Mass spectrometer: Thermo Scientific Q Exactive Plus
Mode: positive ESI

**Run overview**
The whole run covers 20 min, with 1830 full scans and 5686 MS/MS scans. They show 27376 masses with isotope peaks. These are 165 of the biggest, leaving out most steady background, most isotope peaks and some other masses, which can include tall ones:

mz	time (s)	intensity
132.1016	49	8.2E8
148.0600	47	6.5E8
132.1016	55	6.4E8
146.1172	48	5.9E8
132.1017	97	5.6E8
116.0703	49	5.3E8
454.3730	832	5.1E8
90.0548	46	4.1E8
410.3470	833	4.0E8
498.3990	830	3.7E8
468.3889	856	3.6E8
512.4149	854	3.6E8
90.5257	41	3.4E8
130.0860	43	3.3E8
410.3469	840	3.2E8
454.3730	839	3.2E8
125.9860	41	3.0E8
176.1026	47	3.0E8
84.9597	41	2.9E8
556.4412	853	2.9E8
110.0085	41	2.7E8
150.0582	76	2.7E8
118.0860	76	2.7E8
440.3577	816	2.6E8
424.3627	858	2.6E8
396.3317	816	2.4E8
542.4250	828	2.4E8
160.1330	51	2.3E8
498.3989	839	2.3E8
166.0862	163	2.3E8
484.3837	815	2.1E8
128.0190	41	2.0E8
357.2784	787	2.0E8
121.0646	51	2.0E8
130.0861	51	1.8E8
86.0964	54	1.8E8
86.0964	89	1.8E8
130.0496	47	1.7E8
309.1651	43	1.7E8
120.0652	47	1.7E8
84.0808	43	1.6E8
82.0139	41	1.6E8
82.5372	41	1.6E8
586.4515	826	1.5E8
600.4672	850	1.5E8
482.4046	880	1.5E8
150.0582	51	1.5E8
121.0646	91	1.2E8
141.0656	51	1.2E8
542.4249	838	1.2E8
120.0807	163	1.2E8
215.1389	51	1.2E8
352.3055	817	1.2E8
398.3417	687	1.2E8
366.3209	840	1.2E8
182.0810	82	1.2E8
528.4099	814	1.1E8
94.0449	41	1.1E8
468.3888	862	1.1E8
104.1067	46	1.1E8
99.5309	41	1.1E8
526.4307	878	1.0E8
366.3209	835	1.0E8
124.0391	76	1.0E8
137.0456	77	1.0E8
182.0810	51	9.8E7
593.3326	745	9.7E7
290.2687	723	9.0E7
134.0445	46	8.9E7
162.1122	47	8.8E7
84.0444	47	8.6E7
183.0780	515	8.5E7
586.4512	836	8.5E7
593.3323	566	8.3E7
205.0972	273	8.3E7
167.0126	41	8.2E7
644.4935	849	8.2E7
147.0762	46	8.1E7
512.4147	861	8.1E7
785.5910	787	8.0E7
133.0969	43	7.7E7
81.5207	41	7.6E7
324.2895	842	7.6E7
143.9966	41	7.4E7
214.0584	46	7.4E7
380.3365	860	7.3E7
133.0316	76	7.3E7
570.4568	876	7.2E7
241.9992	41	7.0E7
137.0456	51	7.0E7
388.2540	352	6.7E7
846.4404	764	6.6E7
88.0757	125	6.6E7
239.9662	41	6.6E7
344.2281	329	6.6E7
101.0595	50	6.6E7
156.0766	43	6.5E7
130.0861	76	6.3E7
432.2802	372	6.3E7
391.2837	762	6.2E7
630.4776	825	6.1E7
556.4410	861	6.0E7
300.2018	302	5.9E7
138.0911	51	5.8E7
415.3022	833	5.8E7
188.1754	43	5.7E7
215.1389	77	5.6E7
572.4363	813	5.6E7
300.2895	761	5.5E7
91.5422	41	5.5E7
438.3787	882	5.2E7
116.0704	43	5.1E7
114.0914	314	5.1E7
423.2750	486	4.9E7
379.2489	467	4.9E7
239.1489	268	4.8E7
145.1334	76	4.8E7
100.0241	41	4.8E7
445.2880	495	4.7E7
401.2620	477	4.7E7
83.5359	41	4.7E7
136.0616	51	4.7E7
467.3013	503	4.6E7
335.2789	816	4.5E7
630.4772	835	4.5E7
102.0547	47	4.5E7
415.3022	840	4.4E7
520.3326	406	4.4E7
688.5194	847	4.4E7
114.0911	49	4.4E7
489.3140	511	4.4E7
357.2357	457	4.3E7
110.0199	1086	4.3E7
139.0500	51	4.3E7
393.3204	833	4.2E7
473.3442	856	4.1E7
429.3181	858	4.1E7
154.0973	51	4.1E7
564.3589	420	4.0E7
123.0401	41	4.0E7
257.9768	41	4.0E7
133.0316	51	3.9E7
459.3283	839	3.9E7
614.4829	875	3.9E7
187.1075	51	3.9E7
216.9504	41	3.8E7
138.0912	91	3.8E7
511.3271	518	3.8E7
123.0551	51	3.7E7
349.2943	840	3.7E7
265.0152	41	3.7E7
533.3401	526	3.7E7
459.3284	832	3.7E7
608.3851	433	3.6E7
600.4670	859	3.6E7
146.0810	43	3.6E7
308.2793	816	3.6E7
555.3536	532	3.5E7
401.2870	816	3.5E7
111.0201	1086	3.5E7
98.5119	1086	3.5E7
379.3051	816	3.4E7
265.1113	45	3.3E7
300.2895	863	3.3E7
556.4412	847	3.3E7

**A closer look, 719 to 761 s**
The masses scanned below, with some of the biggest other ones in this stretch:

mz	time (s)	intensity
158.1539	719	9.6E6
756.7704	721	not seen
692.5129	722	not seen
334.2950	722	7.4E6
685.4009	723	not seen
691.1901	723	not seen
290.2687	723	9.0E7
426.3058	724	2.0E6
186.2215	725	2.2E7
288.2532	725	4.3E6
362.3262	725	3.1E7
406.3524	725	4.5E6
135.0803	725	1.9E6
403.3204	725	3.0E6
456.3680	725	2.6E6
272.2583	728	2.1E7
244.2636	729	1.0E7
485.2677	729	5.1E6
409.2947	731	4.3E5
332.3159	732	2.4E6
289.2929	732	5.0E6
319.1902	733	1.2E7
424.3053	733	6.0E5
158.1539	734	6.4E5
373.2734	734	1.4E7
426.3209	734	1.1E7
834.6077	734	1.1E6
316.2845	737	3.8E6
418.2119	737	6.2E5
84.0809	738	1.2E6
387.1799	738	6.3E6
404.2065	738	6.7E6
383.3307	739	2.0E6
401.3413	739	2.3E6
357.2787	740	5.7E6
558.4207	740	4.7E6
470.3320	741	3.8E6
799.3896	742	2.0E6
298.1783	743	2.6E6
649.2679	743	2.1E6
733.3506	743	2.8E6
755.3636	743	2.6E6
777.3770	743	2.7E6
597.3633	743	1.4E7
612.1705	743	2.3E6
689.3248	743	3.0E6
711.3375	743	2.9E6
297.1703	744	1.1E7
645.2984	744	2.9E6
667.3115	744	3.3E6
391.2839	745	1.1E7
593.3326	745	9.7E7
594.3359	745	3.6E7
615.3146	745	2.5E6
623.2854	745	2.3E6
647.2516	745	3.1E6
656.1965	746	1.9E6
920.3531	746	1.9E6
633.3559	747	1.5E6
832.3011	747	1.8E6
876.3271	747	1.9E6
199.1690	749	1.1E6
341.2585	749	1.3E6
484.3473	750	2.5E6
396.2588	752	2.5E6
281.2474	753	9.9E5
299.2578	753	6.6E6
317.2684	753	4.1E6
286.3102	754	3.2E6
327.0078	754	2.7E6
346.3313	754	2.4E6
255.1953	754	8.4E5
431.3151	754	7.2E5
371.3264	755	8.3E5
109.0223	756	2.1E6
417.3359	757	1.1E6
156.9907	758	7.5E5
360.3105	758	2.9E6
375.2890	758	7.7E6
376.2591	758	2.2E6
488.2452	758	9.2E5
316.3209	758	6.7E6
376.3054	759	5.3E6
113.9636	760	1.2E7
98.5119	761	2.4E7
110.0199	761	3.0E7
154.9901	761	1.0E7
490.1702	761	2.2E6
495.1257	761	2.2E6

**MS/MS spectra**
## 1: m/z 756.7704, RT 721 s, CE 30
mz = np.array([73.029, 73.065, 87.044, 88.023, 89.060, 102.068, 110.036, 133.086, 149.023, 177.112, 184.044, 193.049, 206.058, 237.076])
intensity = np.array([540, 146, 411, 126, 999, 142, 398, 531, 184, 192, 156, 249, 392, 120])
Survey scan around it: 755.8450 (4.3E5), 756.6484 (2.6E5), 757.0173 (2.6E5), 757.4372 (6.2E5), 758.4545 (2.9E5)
By mass alone: 89.060 C4H9O2+, 87.044 C4H7O2+, 73.065 C4H9O+, 73.029 C3H5O2+. Often a marker: 89.060 (polyethylene glycol unit); isomers are possible.

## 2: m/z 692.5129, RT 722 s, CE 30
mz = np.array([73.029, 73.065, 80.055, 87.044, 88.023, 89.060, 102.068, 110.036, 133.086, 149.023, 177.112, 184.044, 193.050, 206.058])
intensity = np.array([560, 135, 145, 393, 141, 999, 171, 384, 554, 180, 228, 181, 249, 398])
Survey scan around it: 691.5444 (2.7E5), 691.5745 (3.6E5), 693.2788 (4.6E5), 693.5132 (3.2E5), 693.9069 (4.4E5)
By mass alone: 89.060 C4H9O2+, 87.044 C4H7O2+, 73.065 C4H9O+, 73.029 C3H5O2+. Often a marker: 89.060 (polyethylene glycol unit); isomers are possible. Ranked ion formulas (unconfirmed): C37H74NO8S+, score 0.25.

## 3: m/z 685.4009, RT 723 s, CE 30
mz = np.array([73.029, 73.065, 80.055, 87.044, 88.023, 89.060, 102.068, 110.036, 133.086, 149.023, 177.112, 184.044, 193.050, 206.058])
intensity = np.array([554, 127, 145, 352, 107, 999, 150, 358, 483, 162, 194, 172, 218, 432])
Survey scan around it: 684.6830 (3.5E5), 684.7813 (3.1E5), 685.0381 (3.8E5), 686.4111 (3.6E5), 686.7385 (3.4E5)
Ranked ion formulas (unconfirmed): C32H61O15+, score 0.53. Top candidate: [M+H]+ of C32H60O15. If C32H61O15+: peaks explained: 193.050 C10H9O4+, 177.112 C8H17O4+, 149.023 C8H5O3+, 89.060 C4H9O2+, 87.044 C4H7O2+, 73.065 C4H9O+, 73.029 C3H5O2+.

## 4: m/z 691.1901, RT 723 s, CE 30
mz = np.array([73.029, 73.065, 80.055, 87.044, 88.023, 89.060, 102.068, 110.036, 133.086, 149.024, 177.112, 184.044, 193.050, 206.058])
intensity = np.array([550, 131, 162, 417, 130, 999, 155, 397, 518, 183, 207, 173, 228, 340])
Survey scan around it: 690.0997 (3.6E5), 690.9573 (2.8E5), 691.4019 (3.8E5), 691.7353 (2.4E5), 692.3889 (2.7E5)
By mass alone: 89.060 C4H9O2+, 87.044 C4H7O2+, 73.065 C4H9O+, 73.029 C3H5O2+. Often a marker: 89.060 (polyethylene glycol unit); isomers are possible.

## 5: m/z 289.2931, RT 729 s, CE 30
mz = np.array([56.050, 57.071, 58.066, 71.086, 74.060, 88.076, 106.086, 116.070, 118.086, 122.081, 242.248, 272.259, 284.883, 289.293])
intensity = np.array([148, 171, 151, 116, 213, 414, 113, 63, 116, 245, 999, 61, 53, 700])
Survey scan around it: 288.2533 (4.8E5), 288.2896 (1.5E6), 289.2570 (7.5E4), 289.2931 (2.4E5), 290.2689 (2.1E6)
Best ion formula, uncertain: C17H38NO2+. What was isolated is the M+1 isotope of that ion. Confidence 0.76.

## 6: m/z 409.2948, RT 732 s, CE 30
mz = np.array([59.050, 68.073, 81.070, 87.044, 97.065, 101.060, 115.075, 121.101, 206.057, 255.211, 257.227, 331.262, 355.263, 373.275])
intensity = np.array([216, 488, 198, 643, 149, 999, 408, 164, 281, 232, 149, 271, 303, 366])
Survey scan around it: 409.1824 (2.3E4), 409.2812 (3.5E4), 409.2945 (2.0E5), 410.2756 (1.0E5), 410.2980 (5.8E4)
Ion C24H41O5+, likely [M+H]+ of C24H40O5; structure open. Confidence 0.82.
Structure candidates for C24H40O5 [M+H]+, most likely first: 9% CC(C(=O)OCCO)C1CCC2C3C(O)CC4CC(O)CCC4(C)C3CCC12C | 4% Haemulcholate, CC(C(O)CC(=O)O)C1CCC2C3C(O)CC4CC(O)CCC4(C)C3CCC12C | 3% 3beta,5alpha,6beta-Trihydroxycholan-24-oic Acid, CC(CCC(=O)O)C1CCC2C3CC(O)C4(O)CC(O)CCC4(C)C3CCC12C | 84% not listed
Peak formulas, by exact mass: 59.050 C3H7O+ | 81.070 C6H9+ | 87.044 C4H7O2+ | 97.065 C6H9O+ | 101.060 C5H9O2+ | 115.075 C6H11O2+ | 121.101 C9H13+ | 257.227 C19H29+ | 331.262 C22H35O2+ (loss of C2H6O3) | 355.263 C24H35O2+ (loss of 3 H2O) | 373.275 C24H37O3+ (loss of 2 H2O)

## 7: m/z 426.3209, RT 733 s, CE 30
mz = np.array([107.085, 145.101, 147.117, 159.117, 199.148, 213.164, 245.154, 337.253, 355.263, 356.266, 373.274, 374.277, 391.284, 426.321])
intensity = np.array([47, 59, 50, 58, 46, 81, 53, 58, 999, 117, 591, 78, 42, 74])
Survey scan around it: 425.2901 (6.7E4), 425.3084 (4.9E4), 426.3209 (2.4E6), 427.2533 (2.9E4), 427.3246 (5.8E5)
[M+NH4]+ of cholic acid (C24H40O5); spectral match. CC(CCC(=O)O)C1CCC2C3C(O)CC4CC(O)CCC4(C)C3CC(O)C12C. (Lipids and lipid-like molecules > Steroids and steroid derivatives).
Peak formulas, by exact mass: 107.085 C8H11+ | 145.101 C11H13+ | 147.117 C11H15+ | 159.117 C12H15+ | 199.148 C15H19+ | 213.164 C16H21+ | 337.253 C24H33O+ | 355.263 C24H35O2+ | 373.274 C24H37O3+ (loss of 2 H2O + NH3) | 391.284 C24H39O4+ (loss of H2O + NH3) | 426.321 C24H44NO5+ (precursor)

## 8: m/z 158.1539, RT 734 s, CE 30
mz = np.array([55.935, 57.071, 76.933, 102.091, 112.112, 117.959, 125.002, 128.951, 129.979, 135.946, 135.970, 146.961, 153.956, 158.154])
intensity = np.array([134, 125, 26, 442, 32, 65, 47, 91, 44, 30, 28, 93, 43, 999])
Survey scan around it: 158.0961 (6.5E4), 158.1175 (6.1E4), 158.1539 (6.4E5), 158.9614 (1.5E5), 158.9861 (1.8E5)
Ion C9H20NO+, likely [M+H]+ of C9H19NO; structure open. Confidence 0.86.
Structure candidates for C9H19NO [M+H]+, most likely first: 6% 3-methyl-N-(2-methylpropyl)butanamide, CC(C)CNC(=O)CC(C)C | 6% N-(2-methylpropyl)pentanamide, CCCCC(=O)NCC(C)C | 5% N,N-dibutylformamide, CCCCN(C=O)CCCC | 83% not listed
Peak formulas, by exact mass: 57.071 C4H9+ | 102.091 C5H12NO+ (loss of C4H8) | 112.112 C7H14N+ (loss of C2H6O) | 158.154 C9H20NO+ (precursor)

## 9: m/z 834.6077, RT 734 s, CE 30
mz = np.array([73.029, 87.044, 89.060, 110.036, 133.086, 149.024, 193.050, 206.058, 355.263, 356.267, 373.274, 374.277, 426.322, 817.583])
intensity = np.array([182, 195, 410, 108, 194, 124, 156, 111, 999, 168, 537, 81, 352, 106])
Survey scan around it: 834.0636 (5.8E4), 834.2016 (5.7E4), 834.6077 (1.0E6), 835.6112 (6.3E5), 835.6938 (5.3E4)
Appears at about the same time as scan 7, and the two masses fit one molecule, C24H40O5, as [M+NH4]+ there and [2M+NH4]+ here. The ion is then C48H84NO10+.
Peak formulas, by exact mass: 73.029 C3H5O2+ | 87.044 C4H7O2+ | 110.036 C6H6O2+• | 149.024 C8H5O3+ | 193.050 C10H9O4+ | 206.058 C11H10O4+• | 355.263 C24H35O2+ | 373.274 C24H37O3+ | 426.322 C24H44NO5+ | 817.583 C48H81O10+ (loss of NH3)

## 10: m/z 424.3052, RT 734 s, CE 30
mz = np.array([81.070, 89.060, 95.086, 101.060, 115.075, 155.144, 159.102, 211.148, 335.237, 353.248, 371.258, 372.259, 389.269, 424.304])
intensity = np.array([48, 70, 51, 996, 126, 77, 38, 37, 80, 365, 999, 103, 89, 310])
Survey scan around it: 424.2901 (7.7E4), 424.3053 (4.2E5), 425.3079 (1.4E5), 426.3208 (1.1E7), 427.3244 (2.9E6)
[M+NH4]+ of C24H38O5; a weak lead is 3-Dehydrocholic acid, CC(CCC(=O)O)C1CCC2C3C(O)CC4CC(=O)CCC4(C)C3CC(O)C12C or something close to it. Confidence 0.59. Likely class: Steroids and steroid derivatives.
Structure candidates for C24H38O5 [M+NH4]+, most likely first: 18% 3-Dehydrocholic acid, CC(CCC(=O)O)C1CCC2C3C(O)CC4CC(=O)CCC4(C)C3CC(O)C12C | 82% not listed
Peak formulas, by exact mass: 81.070 C6H9+ | 95.086 C7H11+ | 101.060 C5H9O2+ | 115.075 C6H11O2+ | 155.144 C10H19O+ | 335.237 C24H31O+ | 353.248 C24H33O2+ | 371.258 C24H35O3+ (loss of 2 H2O + NH3) | 389.269 C24H37O4+ (loss of H2O + NH3) | 424.304 C24H42NO5+ (precursor)

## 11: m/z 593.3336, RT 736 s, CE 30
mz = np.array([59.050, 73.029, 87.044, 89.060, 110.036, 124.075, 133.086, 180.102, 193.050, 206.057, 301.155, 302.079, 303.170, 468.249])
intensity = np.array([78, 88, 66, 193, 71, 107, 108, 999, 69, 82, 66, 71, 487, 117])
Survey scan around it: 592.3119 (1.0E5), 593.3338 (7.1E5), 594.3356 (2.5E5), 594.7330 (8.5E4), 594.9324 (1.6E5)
[M+H]+ of C33H44N4O6; best candidate, uncertain: Urobilinogen, CCC1=C(C)C(Cc2[nH]c(Cc3[nH]c(CC4NC(=O)C(C)=C4CC)c(C)c3CCC(=O)O)c(CCC(=O)O)c2C)NC1=O. Confidence 0.56. Likely class: Tetrapyrroles and derivatives.
Structure candidates for C33H44N4O6 [M+H]+, most likely first: 56% Urobilinogen, CCC1=C(C)C(Cc2[nH]c(Cc3[nH]c(CC4NC(=O)C(C)=C4CC)c(C)c3CCC(=O)O)c(CCC(=O)O)c2C)NC1=O | 8% CCC1=C(C)C(Cc2[nH]c(Cc3[nH]c(CC4NC(=O)C(CC)=C4C)c(C)c3CCC(=O)O)c(CCC(=O)O)c2C)NC1=O | 36% not listed
Peak formulas, by exact mass: 59.050 C3H7O+ | 73.029 C3H5O2+ | 87.044 C4H7O2+ | 124.075 C7H10NO+ | 180.102 C10H14NO2+ | 193.050 C10H9O4+ | 301.155 C17H21N2O3+ | 303.170 C17H23N2O3+ | 468.249 C26H34N3O5+

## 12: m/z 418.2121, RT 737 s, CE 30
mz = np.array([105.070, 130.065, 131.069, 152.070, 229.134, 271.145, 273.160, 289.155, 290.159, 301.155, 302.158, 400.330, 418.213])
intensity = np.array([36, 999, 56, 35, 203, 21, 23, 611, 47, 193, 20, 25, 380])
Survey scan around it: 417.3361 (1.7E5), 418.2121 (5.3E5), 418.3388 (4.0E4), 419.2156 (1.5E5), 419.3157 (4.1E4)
Ion C25H28N3O3+, likely [M+H]+ of C25H27N3O3; structure open. Confidence 0.89.
Peak formulas, by exact mass: 130.065 C9H8N+ | 229.134 C14H17N2O+ | 289.155 C16H21N2O3+ | 301.155 C17H21N2O3+ | 418.213 C25H28N3O3+ (precursor)

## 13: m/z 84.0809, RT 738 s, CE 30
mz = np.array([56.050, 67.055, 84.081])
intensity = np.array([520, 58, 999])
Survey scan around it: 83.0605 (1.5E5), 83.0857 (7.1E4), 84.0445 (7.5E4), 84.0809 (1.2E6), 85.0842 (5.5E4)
Ion C5H10N+, likely [M+H]+ of C5H9N; structure open. Confidence 0.74.
Structure candidates for C5H11NO [M+H-H2O]+, most likely first: 18% Prolinol, OCC1CCCN1 | 82% not listed
Peak formulas, by exact mass: 56.050 C3H6N+ (loss of C2H4) | 67.055 C5H7+ (loss of NH3) | 84.081 C5H10N+ (precursor)

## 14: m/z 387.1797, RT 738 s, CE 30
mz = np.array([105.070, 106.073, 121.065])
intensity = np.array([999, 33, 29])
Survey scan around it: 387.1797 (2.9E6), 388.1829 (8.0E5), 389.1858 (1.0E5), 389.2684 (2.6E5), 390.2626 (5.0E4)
[M+H]+ of C22H26O6; best candidate, uncertain: Cc1ccc(C2OC3COC(c4ccc(C)cc4)OC3C(C(O)CO)O2)cc1. Confidence 0.59.
Structure candidates for C22H26O6 [M+H]+, most likely first: 59% Cc1ccc(C2OC3COC(c4ccc(C)cc4)OC3C(C(O)CO)O2)cc1 | 41% not listed
Peak formulas, by exact mass: 105.070 C8H9+

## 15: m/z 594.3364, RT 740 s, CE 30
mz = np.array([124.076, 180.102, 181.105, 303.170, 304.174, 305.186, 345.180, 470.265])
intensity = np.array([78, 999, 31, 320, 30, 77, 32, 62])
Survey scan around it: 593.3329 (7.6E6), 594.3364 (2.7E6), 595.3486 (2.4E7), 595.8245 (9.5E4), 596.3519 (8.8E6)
[M+H]+ of C33H44N4O6; best candidate, uncertain: Urobilinogen, CCC1=C(C)C(Cc2[nH]c(Cc3[nH]c(CC4NC(=O)C(C)=C4CC)c(C)c3CCC(=O)O)c(CCC(=O)O)c2C)NC1=O. Confidence 0.60. Likely class: Tetrapyrroles and derivatives. What was isolated is the M+1 isotope of that ion.

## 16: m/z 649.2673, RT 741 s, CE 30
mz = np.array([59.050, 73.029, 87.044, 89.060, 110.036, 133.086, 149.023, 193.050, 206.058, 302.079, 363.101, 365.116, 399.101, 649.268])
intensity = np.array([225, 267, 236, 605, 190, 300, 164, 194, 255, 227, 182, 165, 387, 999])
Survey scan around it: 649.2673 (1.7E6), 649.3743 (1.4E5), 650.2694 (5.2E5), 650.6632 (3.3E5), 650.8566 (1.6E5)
By mass alone: 89.060 C4H9O2+, 87.044 C4H7O2+, 73.029 C3H5O2+, 59.050 C3H7O+. Often a marker: 89.060 (polyethylene glycol unit); isomers are possible.

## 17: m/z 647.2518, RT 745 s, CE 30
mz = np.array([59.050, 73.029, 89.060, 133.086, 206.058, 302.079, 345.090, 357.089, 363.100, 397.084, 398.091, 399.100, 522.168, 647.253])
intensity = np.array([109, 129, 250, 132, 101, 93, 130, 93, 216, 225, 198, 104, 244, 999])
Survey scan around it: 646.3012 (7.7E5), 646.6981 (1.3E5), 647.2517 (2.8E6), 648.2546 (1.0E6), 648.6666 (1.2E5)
By mass alone: 89.060 C4H9O2+, 73.029 C3H5O2+, 59.050 C3H7O+. Often a marker: 89.060 (polyethylene glycol unit); isomers are possible.

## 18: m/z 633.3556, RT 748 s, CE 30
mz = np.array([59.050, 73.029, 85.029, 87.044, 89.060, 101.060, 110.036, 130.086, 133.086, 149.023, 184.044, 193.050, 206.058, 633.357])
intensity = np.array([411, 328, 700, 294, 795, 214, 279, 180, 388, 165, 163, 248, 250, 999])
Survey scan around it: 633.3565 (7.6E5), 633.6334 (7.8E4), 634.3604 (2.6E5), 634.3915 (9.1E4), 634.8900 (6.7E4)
By mass alone: 130.086 C6H12NO2+, 101.060 C5H9O2+, 89.060 C4H9O2+, 87.044 C4H7O2+, 85.029 C4H5O2+, 73.029 C3H5O2+, 59.050 C3H7O+. Often a marker: 89.060 (polyethylene glycol unit); isomers are possible.

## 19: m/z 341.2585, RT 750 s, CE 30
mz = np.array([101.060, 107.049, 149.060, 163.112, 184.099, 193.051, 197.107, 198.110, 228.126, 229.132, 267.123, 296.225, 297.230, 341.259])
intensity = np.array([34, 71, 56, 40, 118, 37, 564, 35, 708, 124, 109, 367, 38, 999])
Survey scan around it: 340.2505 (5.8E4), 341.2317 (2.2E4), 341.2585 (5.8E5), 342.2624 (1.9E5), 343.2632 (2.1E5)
Ion C22H33N2O+, likely [M+H]+ of C22H32N2O; structure open. A better scan would help confirm this. Confidence 0.82.
Peak formulas, by exact mass: 107.049 C7H7O+ | 163.112 C11H15O+ | 184.099 C12H12N2+• | 197.107 C13H13N2+ | 228.126 C14H16N2O+• | 296.225 C20H28N2+• | 341.259 C22H33N2O+ (precursor)

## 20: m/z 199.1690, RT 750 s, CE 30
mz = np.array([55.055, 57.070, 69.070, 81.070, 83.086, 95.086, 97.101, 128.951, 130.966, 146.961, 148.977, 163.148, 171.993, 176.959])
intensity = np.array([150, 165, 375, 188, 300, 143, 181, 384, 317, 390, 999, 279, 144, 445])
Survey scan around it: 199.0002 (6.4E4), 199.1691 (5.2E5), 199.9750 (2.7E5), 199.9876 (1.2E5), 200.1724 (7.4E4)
Ion C12H23O2+, likely [M+H]+ of C12H22O2; structure open. Some main peaks are unassigned, so the spectrum may be mixed.

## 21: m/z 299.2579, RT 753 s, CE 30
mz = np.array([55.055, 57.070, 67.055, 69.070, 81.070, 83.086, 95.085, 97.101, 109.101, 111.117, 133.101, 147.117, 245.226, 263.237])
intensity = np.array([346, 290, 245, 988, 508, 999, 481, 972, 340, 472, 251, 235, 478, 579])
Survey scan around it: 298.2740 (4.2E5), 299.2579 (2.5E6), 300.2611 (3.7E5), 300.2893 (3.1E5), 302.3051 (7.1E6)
The ion is C18H35O3+. Confidence 1.00.
Peak formulas, by exact mass: 55.055 C4H7+ | 57.070 C4H9+ | 67.055 C5H7+ | 69.070 C5H9+ | 81.070 C6H9+ | 83.086 C6H11+ | 95.085 C7H11+ | 97.101 C7H13+ | 109.101 C8H13+ | 111.117 C8H15+ | 147.117 C11H15+ | 245.226 C18H29+ (loss of 3 H2O) | 263.237 C18H31O+ (loss of 2 H2O)

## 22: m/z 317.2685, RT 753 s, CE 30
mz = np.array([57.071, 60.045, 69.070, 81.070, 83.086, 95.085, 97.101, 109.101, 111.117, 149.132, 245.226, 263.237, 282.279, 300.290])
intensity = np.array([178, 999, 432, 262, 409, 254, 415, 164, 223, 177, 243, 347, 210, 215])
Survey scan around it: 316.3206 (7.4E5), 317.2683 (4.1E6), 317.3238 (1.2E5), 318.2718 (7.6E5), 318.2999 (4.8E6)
The ion is C18H37O4+. Confidence 1.00. Likely class: Fatty Acyls.
Peak formulas, by exact mass: 57.071 C4H9+ | 69.070 C5H9+ | 81.070 C6H9+ | 83.086 C6H11+ | 95.085 C7H11+ | 97.101 C7H13+ | 109.101 C8H13+ | 111.117 C8H15+ | 149.132 C11H17+ | 245.226 C18H29+ | 263.237 C18H31O+ (loss of 3 H2O)

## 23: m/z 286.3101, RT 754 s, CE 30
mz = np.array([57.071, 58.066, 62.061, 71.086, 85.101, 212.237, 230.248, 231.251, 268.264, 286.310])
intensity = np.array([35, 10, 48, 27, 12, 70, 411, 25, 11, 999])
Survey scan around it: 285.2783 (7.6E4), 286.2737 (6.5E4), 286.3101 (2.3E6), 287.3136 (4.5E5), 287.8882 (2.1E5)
The ion is C18H40NO+. Confidence 1.00.
Peak formulas, by exact mass: 57.071 C4H9+ | 62.061 C2H8NO+ | 71.086 C5H11+ | 212.237 C14H30N+ (loss of C4H10O) | 230.248 C14H32NO+ (loss of C4H8) | 286.310 C18H40NO+ (precursor)

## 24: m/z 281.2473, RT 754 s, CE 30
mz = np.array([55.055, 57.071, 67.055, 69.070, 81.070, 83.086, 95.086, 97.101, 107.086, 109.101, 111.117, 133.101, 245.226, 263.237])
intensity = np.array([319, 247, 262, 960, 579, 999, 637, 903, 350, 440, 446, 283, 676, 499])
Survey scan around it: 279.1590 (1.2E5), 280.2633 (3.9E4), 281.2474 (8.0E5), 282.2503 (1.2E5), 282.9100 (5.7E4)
Appears at about the same time as scan 22, and together they fit one molecule, C18H36O4, as [M+H]+ there and [M+H-2H2O]+ here. So this ion is probably C18H33O2+.
Peak formulas, by exact mass: 55.055 C4H7+ | 57.071 C4H9+ | 67.055 C5H7+ | 69.070 C5H9+ | 81.070 C6H9+ | 83.086 C6H11+ | 95.086 C7H11+ | 97.101 C7H13+ | 107.086 C8H11+ | 109.101 C8H13+ | 111.117 C8H15+ | 245.226 C18H29+ (loss of 2 H2O) | 263.237 C18H31O+ (loss of H2O)

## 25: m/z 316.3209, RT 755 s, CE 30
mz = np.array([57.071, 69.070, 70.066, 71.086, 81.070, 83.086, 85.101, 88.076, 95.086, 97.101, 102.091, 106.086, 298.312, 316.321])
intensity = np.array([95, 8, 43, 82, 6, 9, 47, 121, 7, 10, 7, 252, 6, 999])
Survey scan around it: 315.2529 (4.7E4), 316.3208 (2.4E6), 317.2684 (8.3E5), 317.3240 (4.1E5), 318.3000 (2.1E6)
The ion is C19H42NO2+. Confidence 1.00.
Peak formulas, by exact mass: 57.071 C4H9+ | 71.086 C5H11+ | 85.101 C6H13+ | 316.321 C19H42NO2+ (precursor)

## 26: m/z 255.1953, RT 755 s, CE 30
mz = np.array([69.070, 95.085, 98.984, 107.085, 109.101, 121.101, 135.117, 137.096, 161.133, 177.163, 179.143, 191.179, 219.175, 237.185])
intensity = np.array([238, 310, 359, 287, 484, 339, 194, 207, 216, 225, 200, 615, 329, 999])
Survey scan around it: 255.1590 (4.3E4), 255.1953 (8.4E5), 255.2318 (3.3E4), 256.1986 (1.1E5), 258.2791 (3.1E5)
The ion is C15H27O3+. Confidence 1.00.
Peak formulas, by exact mass: 69.070 C5H9+ | 95.085 C7H11+ | 107.085 C8H11+ | 109.101 C8H13+ | 121.101 C9H13+ | 135.117 C10H15+ | 137.096 C9H13O+ | 161.133 C12H17+ | 177.163 C13H21+ (loss of C2H6O3) | 179.143 C12H19O+ (loss of C3H8O2) | 191.179 C14H23+ (loss of CH2O2 + H2O) | 219.175 C15H23O+ (loss of 2 H2O) | 237.185 C15H25O2+ (loss of H2O)

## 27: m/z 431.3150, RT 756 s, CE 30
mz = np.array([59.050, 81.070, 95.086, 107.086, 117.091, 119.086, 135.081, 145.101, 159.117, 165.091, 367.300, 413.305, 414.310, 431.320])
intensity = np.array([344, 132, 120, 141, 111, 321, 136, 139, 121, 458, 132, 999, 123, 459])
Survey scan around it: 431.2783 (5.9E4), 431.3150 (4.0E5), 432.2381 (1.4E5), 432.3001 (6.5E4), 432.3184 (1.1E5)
The ion is C27H43O4+. Confidence 1.00. Likely class: Steroids and steroid derivatives.
Peak formulas, by exact mass: 59.050 C3H7O+ | 81.070 C6H9+ | 95.086 C7H11+ | 107.086 C8H11+ | 117.091 C6H13O2+ | 119.086 C9H11+ | 135.081 C9H11O+ | 145.101 C11H13+ | 159.117 C12H15+ | 165.091 C10H13O2+ | 367.300 C26H39O+ (loss of CH2O2 + H2O) | 413.305 C27H41O3+ (loss of H2O) | 431.320 C27H43O4+ (precursor)

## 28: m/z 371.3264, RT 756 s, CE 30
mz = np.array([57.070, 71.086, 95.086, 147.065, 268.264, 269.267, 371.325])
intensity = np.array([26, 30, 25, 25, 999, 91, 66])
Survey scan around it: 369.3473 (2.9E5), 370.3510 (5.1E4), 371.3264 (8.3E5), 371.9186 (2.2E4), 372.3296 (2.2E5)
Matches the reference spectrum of Myristamidopropyl betaine. Formula C21H43N2O3, ion [M]+, structure CCCCCCCCCCCCCC(=O)NCCC[N+](C)(C)CC(=O)O. Branching and double-bond position are not determined by this spectrum.
Peak formulas, by exact mass: 57.070 C4H9+ | 71.086 C5H11+ | 95.086 C7H11+ | 268.264 C17H34NO+ | 371.325 C21H43N2O3+ (precursor)

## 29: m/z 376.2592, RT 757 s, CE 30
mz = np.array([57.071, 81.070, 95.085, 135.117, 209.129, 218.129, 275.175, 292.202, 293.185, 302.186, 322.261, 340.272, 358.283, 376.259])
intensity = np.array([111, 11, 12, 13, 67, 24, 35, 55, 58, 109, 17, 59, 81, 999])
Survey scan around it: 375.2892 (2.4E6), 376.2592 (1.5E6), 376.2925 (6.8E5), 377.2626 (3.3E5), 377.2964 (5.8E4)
[M+H]+ of C21H33N3O3, probably CC(C)(C)C(=O)Nc1cc(NC(=O)C(C)(C)C)cc(NC(=O)C(C)(C)C)c1. Confidence 0.71. Likely class: Benzene and substituted derivatives.
Structure candidates for C21H33N3O3 [M+H]+, most likely first: 71% CC(C)(C)C(=O)Nc1cc(NC(=O)C(C)(C)C)cc(NC(=O)C(C)(C)C)c1 | 29% not listed
Peak formulas, by exact mass: 57.071 C4H9+ from *C(C)(C)C | 81.070 C6H9+ | 95.085 C7H11+ | 135.117 C10H15+ | 209.129 C11H17N2O2+ | 218.129 C12H16N3O+ | 275.175 C16H23N2O2+ from *c1cc(NC(=O)C(C)(C)C)cc(NC(=O)C(C)(C)C)c1 | 292.202 C16H26N3O2+ from *Nc1cc(NC(=O)C(C)(C)C)cc(NC(=O)C(C)(C)C)c1 | 293.185 C16H25N2O3+ (loss of C5H9N) | 302.186 C17H24N3O2+ (loss of C4H10O) | 322.261 C19H34N2O2+• | 376.259 C21H34N3O3+ (precursor)

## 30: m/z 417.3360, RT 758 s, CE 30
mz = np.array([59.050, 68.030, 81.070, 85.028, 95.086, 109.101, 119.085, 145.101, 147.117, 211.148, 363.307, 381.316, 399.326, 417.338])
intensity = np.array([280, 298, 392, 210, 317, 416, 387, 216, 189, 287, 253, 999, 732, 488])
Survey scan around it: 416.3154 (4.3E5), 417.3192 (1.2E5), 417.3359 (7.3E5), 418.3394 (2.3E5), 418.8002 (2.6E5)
Level 3: related to the [M+H-H2O]+ ion of Deoxycholic acid, CC(CCC(=O)O)C1CCC2C3CCC4CC(O)CCC4(C)C3CC(O)C12C, with +C3H6 (+42.0470 Da). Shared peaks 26, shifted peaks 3. Ion formula C27H45O3+. The scaffold is a hypothesis.
Peak formulas, by exact mass: 81.070 C6H9+ | 95.086 C7H11+ | 109.101 C8H13+ | 119.085 C9H11+ | 145.101 C11H13+ | 147.117 C11H15+ | 211.148 C16H19+ | 381.316 C27H41O+ (loss of 2 H2O) | 399.326 C27H43O2+ (loss of H2O) | 417.338 C27H45O3+ (precursor)

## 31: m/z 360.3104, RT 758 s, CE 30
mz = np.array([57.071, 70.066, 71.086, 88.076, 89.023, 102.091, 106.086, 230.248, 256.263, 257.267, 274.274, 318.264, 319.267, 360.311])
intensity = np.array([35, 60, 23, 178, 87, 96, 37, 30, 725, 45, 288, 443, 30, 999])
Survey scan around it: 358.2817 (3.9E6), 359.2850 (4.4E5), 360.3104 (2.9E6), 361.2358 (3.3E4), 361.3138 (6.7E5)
Best ion formula, uncertain: C20H42NO4+. This ion alone may not settle the call. Confidence 0.68.
Peak formulas, by exact mass: 57.071 C4H9+ | 70.066 C4H8N+ | 88.076 C4H10NO+ | 89.023 C3H5O3+ | 102.091 C5H12NO+ | 106.086 C4H12NO2+ | 230.248 C14H32NO+ | 256.263 C16H34NO+ | 274.274 C16H36NO2+ (loss of C4H6O2) | 318.264 C17H36NO4+ (loss of C3H6) | 360.311 C20H42NO4+ (precursor)

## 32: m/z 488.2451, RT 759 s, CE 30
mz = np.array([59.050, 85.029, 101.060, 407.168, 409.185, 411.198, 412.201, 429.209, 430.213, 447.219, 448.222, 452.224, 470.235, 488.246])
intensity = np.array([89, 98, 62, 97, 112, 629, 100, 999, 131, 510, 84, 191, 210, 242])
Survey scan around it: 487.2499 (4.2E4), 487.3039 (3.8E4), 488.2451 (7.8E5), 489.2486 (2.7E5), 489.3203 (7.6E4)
Precursor loses H2O to 470.235, 2 H2O to 452.224. By mass alone: 101.060 C5H9O2+, 85.029 C4H5O2+, 59.050 C3H7O+.

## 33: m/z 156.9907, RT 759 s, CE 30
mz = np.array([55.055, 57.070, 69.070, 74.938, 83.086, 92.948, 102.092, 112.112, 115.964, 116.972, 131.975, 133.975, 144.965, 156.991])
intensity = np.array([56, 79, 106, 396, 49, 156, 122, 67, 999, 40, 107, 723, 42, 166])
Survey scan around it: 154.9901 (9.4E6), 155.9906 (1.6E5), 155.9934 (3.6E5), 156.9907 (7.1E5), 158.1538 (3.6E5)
Likely inorganic or metal-containing ion. Confidence 0.80.

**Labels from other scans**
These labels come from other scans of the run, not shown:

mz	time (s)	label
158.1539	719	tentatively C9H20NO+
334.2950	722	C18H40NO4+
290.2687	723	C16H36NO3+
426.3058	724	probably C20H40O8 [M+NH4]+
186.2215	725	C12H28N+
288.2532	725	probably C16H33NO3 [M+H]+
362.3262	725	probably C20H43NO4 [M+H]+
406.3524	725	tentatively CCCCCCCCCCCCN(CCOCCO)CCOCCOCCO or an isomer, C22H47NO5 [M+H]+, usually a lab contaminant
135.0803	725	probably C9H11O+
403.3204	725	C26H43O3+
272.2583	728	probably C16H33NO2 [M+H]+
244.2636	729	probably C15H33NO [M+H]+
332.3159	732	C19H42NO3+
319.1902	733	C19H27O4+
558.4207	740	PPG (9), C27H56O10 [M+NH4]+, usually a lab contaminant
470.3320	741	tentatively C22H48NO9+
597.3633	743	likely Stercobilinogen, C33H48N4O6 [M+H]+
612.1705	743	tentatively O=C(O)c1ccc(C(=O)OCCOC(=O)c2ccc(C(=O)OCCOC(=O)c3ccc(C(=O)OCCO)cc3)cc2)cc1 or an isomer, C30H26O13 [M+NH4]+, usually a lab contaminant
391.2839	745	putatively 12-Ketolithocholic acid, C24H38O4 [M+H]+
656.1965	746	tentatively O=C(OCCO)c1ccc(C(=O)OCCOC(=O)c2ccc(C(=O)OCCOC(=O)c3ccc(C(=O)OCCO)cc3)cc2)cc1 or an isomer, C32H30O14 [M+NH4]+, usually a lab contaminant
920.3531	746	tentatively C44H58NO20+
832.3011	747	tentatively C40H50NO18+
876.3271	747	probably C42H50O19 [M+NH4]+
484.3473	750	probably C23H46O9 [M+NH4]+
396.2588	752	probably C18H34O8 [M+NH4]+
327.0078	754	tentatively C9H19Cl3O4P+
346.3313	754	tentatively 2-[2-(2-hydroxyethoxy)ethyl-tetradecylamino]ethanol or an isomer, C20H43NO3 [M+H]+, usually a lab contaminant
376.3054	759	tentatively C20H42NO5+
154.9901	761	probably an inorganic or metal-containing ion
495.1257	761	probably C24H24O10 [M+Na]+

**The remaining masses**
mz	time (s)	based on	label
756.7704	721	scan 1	not assigned
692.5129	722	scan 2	not assigned
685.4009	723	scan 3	not assigned
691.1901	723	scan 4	not assigned
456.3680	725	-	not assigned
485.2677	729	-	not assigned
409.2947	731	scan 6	probably C24H40O5 [M+H]+
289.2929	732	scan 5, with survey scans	probably an isotope peak of 288.2895
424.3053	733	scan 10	tentatively 3-Dehydrocholic acid or an isomer, C24H38O5 [M+NH4]+
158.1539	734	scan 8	probably C9H19NO [M+H]+
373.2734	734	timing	probably [M+H-2H2O]+ of the molecule that gives 426.3209 (putatively cholic acid)
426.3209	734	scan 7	putatively cholic acid, C24H40O5 [M+NH4]+
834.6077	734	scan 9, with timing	probably [2M+NH4]+ of the molecule that gives 426.3209 (putatively cholic acid)
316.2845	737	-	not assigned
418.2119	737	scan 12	probably C25H27N3O3 [M+H]+
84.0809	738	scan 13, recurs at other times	probably C5H9N [M+H]+ (perhaps background, or a peak's tail)
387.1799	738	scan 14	tentatively Cc1ccc(C2OC3COC(c4ccc(C)cc4)OC3C(C(O)CO)O2)cc1, C22H26O6 [M+H]+
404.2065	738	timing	probably [M+NH4]+ of the molecule that gives 387.1799 (C22H26O6)
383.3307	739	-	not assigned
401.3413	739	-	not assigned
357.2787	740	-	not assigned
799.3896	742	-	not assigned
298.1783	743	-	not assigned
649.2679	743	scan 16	not assigned
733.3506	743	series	probably a PEG-type polymer or detergent, in a series with steps of C2H4O
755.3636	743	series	probably a PEG-type polymer or detergent, in a series with steps of C2H4O
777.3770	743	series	probably a PEG-type polymer or detergent, in a series with steps of C2H4O
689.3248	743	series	probably a PEG-type polymer or detergent, in a series with steps of C2H4O
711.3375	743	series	probably a PEG-type polymer or detergent, in a series with steps of C2H4O
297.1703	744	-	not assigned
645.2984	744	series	probably a PEG-type polymer or detergent, in a series with steps of C2H4O
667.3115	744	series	probably a PEG-type polymer or detergent, in a series with steps of C2H4O
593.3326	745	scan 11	tentatively Urobilinogen, C33H44N4O6 [M+H]+
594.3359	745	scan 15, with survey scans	probably an isotope peak of 593.3326
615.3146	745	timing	probably [M+Na]+ of the molecule that gives 593.3326 (tentatively Urobilinogen)
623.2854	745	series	probably a PEG-type polymer or detergent, in a series with steps of C2H4O
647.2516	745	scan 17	not assigned
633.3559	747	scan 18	not assigned
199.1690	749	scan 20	probably C12H22O2 [M+H]+ (the spectrum may be mixed)
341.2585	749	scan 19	probably C22H32N2O [M+H]+
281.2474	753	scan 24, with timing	probably [M+H-2H2O]+ of the molecule that gives 317.2684 (C18H36O4)
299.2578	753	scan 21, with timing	probably [M+H-H2O]+ of the molecule that gives 317.2684 (C18H36O4)
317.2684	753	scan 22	C18H37O4+, which with 299.2578 and 281.2474 fits [M+H]+ of C18H36O4
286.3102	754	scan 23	C18H40NO+
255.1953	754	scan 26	C15H27O3+
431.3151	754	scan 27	C27H43O4+
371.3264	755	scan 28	putatively Myristamidopropyl betaine or an isomer, C21H43N2O3 [M]+, usually a lab contaminant
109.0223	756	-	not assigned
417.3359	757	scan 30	C27H45O3+
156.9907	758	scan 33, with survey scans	probably an isotope peak of 154.9901
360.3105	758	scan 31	tentatively C20H42NO4+
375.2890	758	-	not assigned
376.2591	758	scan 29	likely CC(C)(C)C(=O)Nc1cc(NC(=O)C(C)(C)C)cc(NC(=O)C(C)(C)C)c1, C21H33N3O3 [M+H]+, usually a lab contaminant
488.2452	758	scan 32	not assigned
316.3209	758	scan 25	C19H42NO2+
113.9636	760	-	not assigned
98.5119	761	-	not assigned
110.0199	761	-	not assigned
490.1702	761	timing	probably [M+NH4]+ of the molecule that gives 495.1257 (C24H24O10)

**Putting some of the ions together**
- At 734 s, 3 masses probably come from one molecule, putatively cholic acid (C24H40O5): 426.3209 [M+NH4]+, 373.2734 [M+H-2H2O]+ and 834.6077 [2M+NH4]+.
- At 738 s, 2 masses probably come from one molecule, tentatively Cc1ccc(C2OC3COC(c4ccc(C)cc4)OC3C(C(O)CO)O2)cc1 (C22H26O6): 387.1799 [M+H]+ and 404.2065 [M+NH4]+.
- At 745 s, 2 masses probably come from one molecule, tentatively Urobilinogen (C33H44N4O6): 593.3326 [M+H]+ and 615.3146 [M+Na]+.
- At 753 s, 3 masses probably come from one molecule, C18H36O4: 317.2684 [M+H]+, 299.2578 [M+H-H2O]+ and 281.2474 [M+H-2H2O]+.
- At 761 s, 2 masses probably come from one molecule, C24H24O10: 495.1257 [M+Na]+ and 490.1702 [M+NH4]+.